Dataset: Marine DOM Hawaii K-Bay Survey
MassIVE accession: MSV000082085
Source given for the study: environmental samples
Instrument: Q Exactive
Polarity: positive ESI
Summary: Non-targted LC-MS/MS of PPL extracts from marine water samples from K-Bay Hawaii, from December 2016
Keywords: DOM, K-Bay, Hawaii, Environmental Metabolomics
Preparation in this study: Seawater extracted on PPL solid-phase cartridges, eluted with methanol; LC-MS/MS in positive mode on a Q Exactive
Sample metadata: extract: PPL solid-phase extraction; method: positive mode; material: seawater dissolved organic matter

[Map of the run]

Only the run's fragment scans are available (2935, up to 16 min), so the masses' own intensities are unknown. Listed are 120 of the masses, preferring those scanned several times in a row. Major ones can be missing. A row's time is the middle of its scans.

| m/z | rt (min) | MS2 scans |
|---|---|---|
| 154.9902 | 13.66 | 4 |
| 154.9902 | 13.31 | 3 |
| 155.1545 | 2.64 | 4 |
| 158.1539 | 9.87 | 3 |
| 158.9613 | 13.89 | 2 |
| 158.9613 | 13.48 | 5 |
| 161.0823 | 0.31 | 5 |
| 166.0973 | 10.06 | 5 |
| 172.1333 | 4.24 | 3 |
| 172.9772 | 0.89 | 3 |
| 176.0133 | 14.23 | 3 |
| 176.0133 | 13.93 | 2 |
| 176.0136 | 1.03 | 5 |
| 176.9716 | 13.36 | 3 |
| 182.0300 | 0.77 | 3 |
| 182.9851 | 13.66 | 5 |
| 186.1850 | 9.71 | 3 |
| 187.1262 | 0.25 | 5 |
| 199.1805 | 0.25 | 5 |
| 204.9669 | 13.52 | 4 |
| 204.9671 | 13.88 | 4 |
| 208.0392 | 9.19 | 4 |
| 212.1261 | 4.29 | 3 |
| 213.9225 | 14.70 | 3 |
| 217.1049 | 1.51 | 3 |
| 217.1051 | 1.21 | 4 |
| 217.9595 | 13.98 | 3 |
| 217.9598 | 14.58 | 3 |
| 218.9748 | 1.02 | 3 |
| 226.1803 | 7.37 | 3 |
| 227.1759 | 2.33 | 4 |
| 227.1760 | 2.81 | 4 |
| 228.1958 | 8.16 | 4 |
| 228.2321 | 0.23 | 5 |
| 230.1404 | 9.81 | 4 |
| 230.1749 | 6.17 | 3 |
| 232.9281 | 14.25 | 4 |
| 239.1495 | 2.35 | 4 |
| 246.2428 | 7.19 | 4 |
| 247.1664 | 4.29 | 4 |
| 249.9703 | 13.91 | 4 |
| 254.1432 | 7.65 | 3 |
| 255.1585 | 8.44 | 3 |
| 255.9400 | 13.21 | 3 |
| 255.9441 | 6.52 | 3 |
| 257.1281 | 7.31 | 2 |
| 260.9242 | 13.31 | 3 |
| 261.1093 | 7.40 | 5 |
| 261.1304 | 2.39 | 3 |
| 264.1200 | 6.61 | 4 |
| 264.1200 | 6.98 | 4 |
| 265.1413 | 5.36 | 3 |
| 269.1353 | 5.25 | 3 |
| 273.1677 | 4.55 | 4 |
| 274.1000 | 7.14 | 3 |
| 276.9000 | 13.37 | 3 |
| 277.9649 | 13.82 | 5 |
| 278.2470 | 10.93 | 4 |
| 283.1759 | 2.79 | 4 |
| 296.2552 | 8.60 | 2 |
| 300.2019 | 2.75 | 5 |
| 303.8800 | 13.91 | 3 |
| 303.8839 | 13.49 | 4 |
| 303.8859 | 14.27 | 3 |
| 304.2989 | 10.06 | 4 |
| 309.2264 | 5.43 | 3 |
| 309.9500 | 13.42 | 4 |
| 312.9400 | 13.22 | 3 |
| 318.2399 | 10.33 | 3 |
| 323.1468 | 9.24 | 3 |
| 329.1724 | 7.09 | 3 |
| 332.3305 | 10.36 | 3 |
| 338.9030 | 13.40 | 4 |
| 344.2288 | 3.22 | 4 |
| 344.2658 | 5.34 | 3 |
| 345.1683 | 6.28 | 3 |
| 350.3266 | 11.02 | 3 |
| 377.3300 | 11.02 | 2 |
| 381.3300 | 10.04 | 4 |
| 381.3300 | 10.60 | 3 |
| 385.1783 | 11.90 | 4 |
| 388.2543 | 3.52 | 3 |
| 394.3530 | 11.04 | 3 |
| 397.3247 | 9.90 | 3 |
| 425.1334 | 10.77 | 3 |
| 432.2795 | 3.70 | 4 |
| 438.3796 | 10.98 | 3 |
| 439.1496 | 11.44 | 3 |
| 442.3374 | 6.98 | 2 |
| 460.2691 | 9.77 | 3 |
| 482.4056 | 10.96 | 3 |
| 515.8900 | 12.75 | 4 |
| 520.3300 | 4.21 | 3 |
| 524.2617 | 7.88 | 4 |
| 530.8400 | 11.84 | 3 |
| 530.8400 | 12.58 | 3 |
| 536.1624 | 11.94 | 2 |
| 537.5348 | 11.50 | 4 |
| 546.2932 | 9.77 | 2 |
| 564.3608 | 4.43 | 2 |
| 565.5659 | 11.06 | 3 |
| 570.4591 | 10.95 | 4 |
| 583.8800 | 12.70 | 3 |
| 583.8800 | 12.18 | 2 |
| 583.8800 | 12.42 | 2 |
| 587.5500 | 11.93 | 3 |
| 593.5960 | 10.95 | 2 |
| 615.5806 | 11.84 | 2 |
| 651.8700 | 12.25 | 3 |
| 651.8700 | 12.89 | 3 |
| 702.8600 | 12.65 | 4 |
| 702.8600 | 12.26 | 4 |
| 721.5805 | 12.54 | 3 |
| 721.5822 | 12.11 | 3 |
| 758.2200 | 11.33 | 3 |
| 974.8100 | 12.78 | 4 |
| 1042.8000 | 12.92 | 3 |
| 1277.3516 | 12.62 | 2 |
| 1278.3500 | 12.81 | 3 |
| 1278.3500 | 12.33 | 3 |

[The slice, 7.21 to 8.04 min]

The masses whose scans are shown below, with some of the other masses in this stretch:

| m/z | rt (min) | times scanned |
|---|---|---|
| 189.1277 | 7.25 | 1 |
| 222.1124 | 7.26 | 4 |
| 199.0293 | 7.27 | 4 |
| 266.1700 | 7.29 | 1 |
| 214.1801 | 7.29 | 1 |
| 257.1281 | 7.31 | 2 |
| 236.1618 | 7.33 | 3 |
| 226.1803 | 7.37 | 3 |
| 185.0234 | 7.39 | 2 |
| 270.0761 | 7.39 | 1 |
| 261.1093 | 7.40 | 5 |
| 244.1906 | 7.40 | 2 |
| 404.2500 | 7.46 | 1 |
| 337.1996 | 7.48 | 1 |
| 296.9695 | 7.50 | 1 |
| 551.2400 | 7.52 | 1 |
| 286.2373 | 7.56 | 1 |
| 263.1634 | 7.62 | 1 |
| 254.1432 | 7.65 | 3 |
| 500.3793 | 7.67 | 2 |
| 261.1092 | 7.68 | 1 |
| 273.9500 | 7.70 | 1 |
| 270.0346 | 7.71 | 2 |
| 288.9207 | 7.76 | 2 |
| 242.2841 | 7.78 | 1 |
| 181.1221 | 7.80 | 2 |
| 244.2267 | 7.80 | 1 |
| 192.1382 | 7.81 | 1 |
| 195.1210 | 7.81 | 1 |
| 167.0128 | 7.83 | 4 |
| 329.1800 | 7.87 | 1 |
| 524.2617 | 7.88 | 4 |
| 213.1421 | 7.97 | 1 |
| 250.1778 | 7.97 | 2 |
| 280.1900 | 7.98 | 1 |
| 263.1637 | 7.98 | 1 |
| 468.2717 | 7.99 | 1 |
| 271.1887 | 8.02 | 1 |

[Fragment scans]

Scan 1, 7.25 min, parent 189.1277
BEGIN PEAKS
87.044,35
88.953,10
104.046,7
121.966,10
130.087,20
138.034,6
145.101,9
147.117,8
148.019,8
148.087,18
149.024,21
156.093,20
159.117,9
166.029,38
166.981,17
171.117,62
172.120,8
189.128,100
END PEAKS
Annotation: Best ion formula, uncertain: C13H17O+.

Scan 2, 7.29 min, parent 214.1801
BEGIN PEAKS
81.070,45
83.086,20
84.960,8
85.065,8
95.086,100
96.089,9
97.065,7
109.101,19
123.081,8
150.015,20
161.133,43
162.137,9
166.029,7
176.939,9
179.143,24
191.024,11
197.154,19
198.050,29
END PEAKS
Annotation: Composition C12H24NO2+; not identified further.
Peaks:
  197.154: C12H21O2+ (NH3 lost)
  179.143: C12H19O+ (H2O + NH3 lost)
  161.133: C12H17+ (2 H2O + NH3 lost)
  109.101: C8H13+
  97.065: C6H9O+
  95.086: C7H11+
  85.065: C5H9O+
  83.086: C6H11+
  81.070: C6H9+

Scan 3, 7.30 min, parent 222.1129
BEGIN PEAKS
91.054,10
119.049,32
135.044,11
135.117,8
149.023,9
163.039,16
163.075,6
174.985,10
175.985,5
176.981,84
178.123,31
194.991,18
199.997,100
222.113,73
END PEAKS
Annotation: Best ion formula, uncertain: C12H16NO3+. A better scan would help confirm this. Much of the strong signal is not assigned to this ion.

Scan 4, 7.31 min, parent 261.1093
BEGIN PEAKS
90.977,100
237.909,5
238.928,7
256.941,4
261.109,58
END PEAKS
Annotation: Likely inorganic or metal-containing ion.

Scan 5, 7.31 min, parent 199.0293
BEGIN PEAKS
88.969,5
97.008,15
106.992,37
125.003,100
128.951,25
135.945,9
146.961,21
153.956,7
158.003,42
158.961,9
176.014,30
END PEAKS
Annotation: Likely inorganic or metal-containing ion. A better scan would help confirm this.

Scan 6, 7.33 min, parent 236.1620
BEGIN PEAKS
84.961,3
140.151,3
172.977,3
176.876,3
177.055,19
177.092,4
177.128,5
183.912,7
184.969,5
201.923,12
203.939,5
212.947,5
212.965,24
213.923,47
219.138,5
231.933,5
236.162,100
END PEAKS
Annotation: Likely inorganic or metal-containing ion. A better scan would help confirm this.

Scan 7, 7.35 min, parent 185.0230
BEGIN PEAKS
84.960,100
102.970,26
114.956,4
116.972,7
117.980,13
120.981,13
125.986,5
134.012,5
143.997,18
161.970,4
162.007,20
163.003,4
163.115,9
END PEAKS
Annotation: Probably not a sample metabolite as such: calcium adduct ion, CaC5H9N2O3+.

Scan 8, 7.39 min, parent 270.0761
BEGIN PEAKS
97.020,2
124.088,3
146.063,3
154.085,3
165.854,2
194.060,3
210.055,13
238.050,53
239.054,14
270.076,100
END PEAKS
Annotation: Ion C15H12NO4+, likely [M+H]+ of C15H11NO4; structure open.
Ranked candidates for C15H11NO4 [M+H]+:
  COC(=O)c1cccc2oc(-c3ccccc3O)nc12: 0.22
  Mycemycin A, COC(=O)c1cccc2c1NC(=O)c1ccccc1O2: 0.03
  none of these: 0.75
Peaks:
  270.076: C15H12NO4+ precursor
  238.050: C14H8NO3+ (CH4O lost)
  210.055: C13H8NO2+ (C2H4O2 lost)
  194.060: C13H8NO+ (C2H4O3 lost)

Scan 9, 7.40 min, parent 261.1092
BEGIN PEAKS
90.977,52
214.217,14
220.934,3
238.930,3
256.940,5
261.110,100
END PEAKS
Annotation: Likely inorganic or metal-containing ion.

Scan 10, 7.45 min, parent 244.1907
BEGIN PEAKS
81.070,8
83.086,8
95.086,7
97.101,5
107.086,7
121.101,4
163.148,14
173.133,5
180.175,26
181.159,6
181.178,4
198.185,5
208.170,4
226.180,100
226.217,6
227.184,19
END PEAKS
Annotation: Ion C13H26NO3+, likely [M+H]+ of C13H25NO3; structure open. Class: Fatty Acyls.
Ranked candidates for C13H25NO3 [M+H]+:
  13-amino-13-oxotridecanoic acid, NC(=O)CCCCCCCCCCCC(=O)O (in silico): 0.21
  none of these: 0.79
Peaks:
  226.180: C13H24NO2+ (H2O lost)
  208.170: C13H22NO+ (2 H2O lost)
  198.185: C12H24NO+ (CH2O2 lost)
  181.159: C12H21O+ (CH5NO2 lost)
  180.175: C12H22N+ (CH2O2 + H2O lost)
  173.133: C13H17+
  163.148: C12H19+
  121.101: C9H13+
  107.086: C8H11+
  97.101: C7H13+
  95.086: C7H11+
  83.086: C6H11+
  81.070: C6H9+

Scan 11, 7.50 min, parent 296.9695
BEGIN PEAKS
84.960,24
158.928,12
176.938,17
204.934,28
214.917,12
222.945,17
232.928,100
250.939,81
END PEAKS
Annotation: Likely inorganic or metal-containing ion.

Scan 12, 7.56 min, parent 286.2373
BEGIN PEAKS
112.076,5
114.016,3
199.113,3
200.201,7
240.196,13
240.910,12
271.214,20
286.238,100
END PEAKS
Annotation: Best ion formula, uncertain: C16H32NO3+.
Peaks:
  286.238: C16H32NO3+ precursor
  240.196: C14H26NO2+ (C2H6O lost)
  200.201: C12H26NO+ (C4H6O2 lost)
  112.076: C6H10NO+

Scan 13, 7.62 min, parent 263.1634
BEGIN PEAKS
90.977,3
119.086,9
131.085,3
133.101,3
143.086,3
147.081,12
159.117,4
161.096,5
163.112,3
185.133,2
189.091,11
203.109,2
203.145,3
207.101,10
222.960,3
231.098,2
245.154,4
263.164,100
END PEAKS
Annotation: Composition C16H23O3+; not identified further.
Peaks:
  263.164: C16H23O3+ precursor
  245.154: C16H21O2+ (H2O lost)
  207.101: C12H15O3+ (C4H8 lost)
  189.091: C12H13O2+ (C4H10O lost)
  185.133: C14H17+ (C2H6O3 lost)
  163.112: C11H15O+
  161.096: C11H13O+
  159.117: C12H15+
  147.081: C10H11O+
  143.086: C11H11+
  133.101: C10H13+
  119.086: C9H11+

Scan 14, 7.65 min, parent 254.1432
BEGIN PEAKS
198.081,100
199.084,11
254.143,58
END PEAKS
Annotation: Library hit: Irgarol; C11H19N5S; [M+H]+; CSc1nc(NC2CC2)nc(NC(C)(C)C)n1. A positional isomer or stereoisomer could give the same spectrum. Belongs to Organoheterocyclic compounds / Triazines.
Peaks:
  254.143: C11H20N5S+ precursor
  198.081: C7H12N5S+ (piece *Nc1nc(NC2CC2)nc(SC)n1)

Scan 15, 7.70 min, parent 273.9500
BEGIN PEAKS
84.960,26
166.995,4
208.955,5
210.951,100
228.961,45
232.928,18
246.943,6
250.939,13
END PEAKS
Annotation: Likely inorganic or metal-containing ion.

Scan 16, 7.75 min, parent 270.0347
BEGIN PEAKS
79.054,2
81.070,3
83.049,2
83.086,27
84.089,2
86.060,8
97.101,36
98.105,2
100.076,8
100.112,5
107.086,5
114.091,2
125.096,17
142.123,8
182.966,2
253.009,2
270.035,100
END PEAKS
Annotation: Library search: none. Ranked ion formulas (unconfirmed): C12H13ClNO2S+ 0.66. The first would be C12H12ClNO2S as [M+H]+. Under C12H13ClNO2S+: fragments: 253.009 C12H10ClO2S+, 182.966 C8H4ClOS+, 107.086 C8H11+, 100.076 C5H10NO+, 86.060 C4H8NO+, 83.086 C6H11+, 83.049 C5H7O+, 81.070 C6H9+, 79.054 C6H7+.

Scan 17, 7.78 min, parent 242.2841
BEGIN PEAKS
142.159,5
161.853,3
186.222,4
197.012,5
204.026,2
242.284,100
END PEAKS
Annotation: Composition C16H36N+; not identified further.

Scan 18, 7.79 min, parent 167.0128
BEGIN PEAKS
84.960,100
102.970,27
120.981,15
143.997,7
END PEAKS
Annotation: Likely inorganic or metal-containing ion.

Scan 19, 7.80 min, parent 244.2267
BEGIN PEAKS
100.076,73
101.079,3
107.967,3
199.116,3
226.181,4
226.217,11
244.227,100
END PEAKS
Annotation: Ion C14H30NO2+, likely [M+H]+ of C14H29NO2; structure open.
Peaks:
  244.227: C14H30NO2+ precursor
  226.217: C14H28NO+ (H2O lost)
  100.076: C5H10NO+

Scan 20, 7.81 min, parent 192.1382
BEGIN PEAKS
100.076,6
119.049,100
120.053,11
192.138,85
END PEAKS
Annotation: Composition C12H18NO+; not identified further. Class: Benzene and substituted derivatives.
Peaks:
  192.138: C12H18NO+ precursor
  119.049: C8H7O+ (C4H11N lost)
  100.076: C5H10NO+ (C7H8 lost)

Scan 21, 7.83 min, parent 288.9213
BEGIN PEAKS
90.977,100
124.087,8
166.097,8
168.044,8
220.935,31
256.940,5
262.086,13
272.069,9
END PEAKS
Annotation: Likely inorganic or metal-containing ion. A better scan would help confirm this.

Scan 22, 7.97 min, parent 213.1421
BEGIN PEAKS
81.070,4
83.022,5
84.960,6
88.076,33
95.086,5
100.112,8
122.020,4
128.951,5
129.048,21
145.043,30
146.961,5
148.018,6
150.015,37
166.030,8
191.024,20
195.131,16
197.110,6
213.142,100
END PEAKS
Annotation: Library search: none. No formula scored well. Neutral losses: H2O to 195.131.

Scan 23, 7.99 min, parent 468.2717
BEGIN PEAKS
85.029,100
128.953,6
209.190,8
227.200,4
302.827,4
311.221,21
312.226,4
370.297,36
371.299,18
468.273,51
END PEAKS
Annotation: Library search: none. No formula scored well. Neutral losses: H3PO4 to 370.297.

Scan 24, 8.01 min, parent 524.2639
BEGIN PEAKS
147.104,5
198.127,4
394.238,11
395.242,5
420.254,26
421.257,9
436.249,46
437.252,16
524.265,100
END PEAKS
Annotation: Best ion formula, uncertain: C30H38NO7+.
Peaks:
  524.265: C30H38NO7+ precursor
  436.249: C27H34NO4+ (C3H4O3 lost)
  420.254: C27H34NO3+
  394.238: C25H32NO3+
  198.127: C14H16N+
  147.104: C10H13N+•

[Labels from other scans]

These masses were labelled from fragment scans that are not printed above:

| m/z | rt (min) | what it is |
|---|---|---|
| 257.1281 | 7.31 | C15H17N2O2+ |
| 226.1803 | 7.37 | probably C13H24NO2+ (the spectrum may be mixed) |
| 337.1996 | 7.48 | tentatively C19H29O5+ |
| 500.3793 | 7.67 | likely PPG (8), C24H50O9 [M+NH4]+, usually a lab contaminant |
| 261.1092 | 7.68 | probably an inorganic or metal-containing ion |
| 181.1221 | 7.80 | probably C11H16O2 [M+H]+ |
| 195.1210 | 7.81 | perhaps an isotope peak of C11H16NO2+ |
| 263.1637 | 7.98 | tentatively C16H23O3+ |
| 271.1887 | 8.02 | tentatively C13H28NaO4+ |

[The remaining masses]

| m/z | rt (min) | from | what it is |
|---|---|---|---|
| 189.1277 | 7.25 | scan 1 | tentatively C13H17O+ |
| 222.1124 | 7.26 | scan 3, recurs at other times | tentatively C12H16NO3+ (the spectrum may be mixed) (perhaps background, or a peak's tail) |
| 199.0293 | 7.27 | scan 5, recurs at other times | probably an inorganic or metal-containing ion (perhaps background, or a peak's tail) |
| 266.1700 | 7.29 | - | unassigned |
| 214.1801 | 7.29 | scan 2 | C12H24NO2+ |
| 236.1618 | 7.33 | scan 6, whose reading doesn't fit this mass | unassigned |
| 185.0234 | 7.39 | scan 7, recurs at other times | probably a calcium adduct ion (perhaps background, or a peak's tail) |
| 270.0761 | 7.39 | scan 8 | probably C15H11NO4 [M+H]+ |
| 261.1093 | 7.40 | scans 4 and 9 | probably an inorganic or metal-containing ion |
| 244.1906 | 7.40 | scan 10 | probably C13H25NO3 [M+H]+ |
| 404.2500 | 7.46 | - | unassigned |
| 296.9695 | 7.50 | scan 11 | probably an inorganic or metal-containing ion |
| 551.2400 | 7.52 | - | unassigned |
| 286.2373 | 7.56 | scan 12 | tentatively C16H32NO3+ |
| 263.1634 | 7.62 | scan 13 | C16H23O3+ |
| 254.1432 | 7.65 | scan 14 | putatively Irgarol, C11H19N5S [M+H]+ |
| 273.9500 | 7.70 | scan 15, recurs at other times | probably an inorganic or metal-containing ion (perhaps background, or a peak's tail) |
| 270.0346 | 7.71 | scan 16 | unassigned |
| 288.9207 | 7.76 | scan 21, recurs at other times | probably an inorganic or metal-containing ion (perhaps background, or a peak's tail) |
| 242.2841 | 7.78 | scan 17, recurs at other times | probably C16H36N+ (perhaps background, or a peak's tail) |
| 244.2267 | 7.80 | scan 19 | probably C14H29NO2 [M+H]+ |
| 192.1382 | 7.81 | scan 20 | C12H18NO+ |
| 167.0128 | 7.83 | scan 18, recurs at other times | probably an inorganic or metal-containing ion (perhaps background, or a peak's tail) |
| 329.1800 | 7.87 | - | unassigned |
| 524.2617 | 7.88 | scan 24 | tentatively C30H38NO7+ |
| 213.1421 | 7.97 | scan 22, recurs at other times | unassigned (perhaps background, or a peak's tail) |
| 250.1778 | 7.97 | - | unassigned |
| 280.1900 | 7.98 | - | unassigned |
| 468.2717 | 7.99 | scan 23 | unassigned |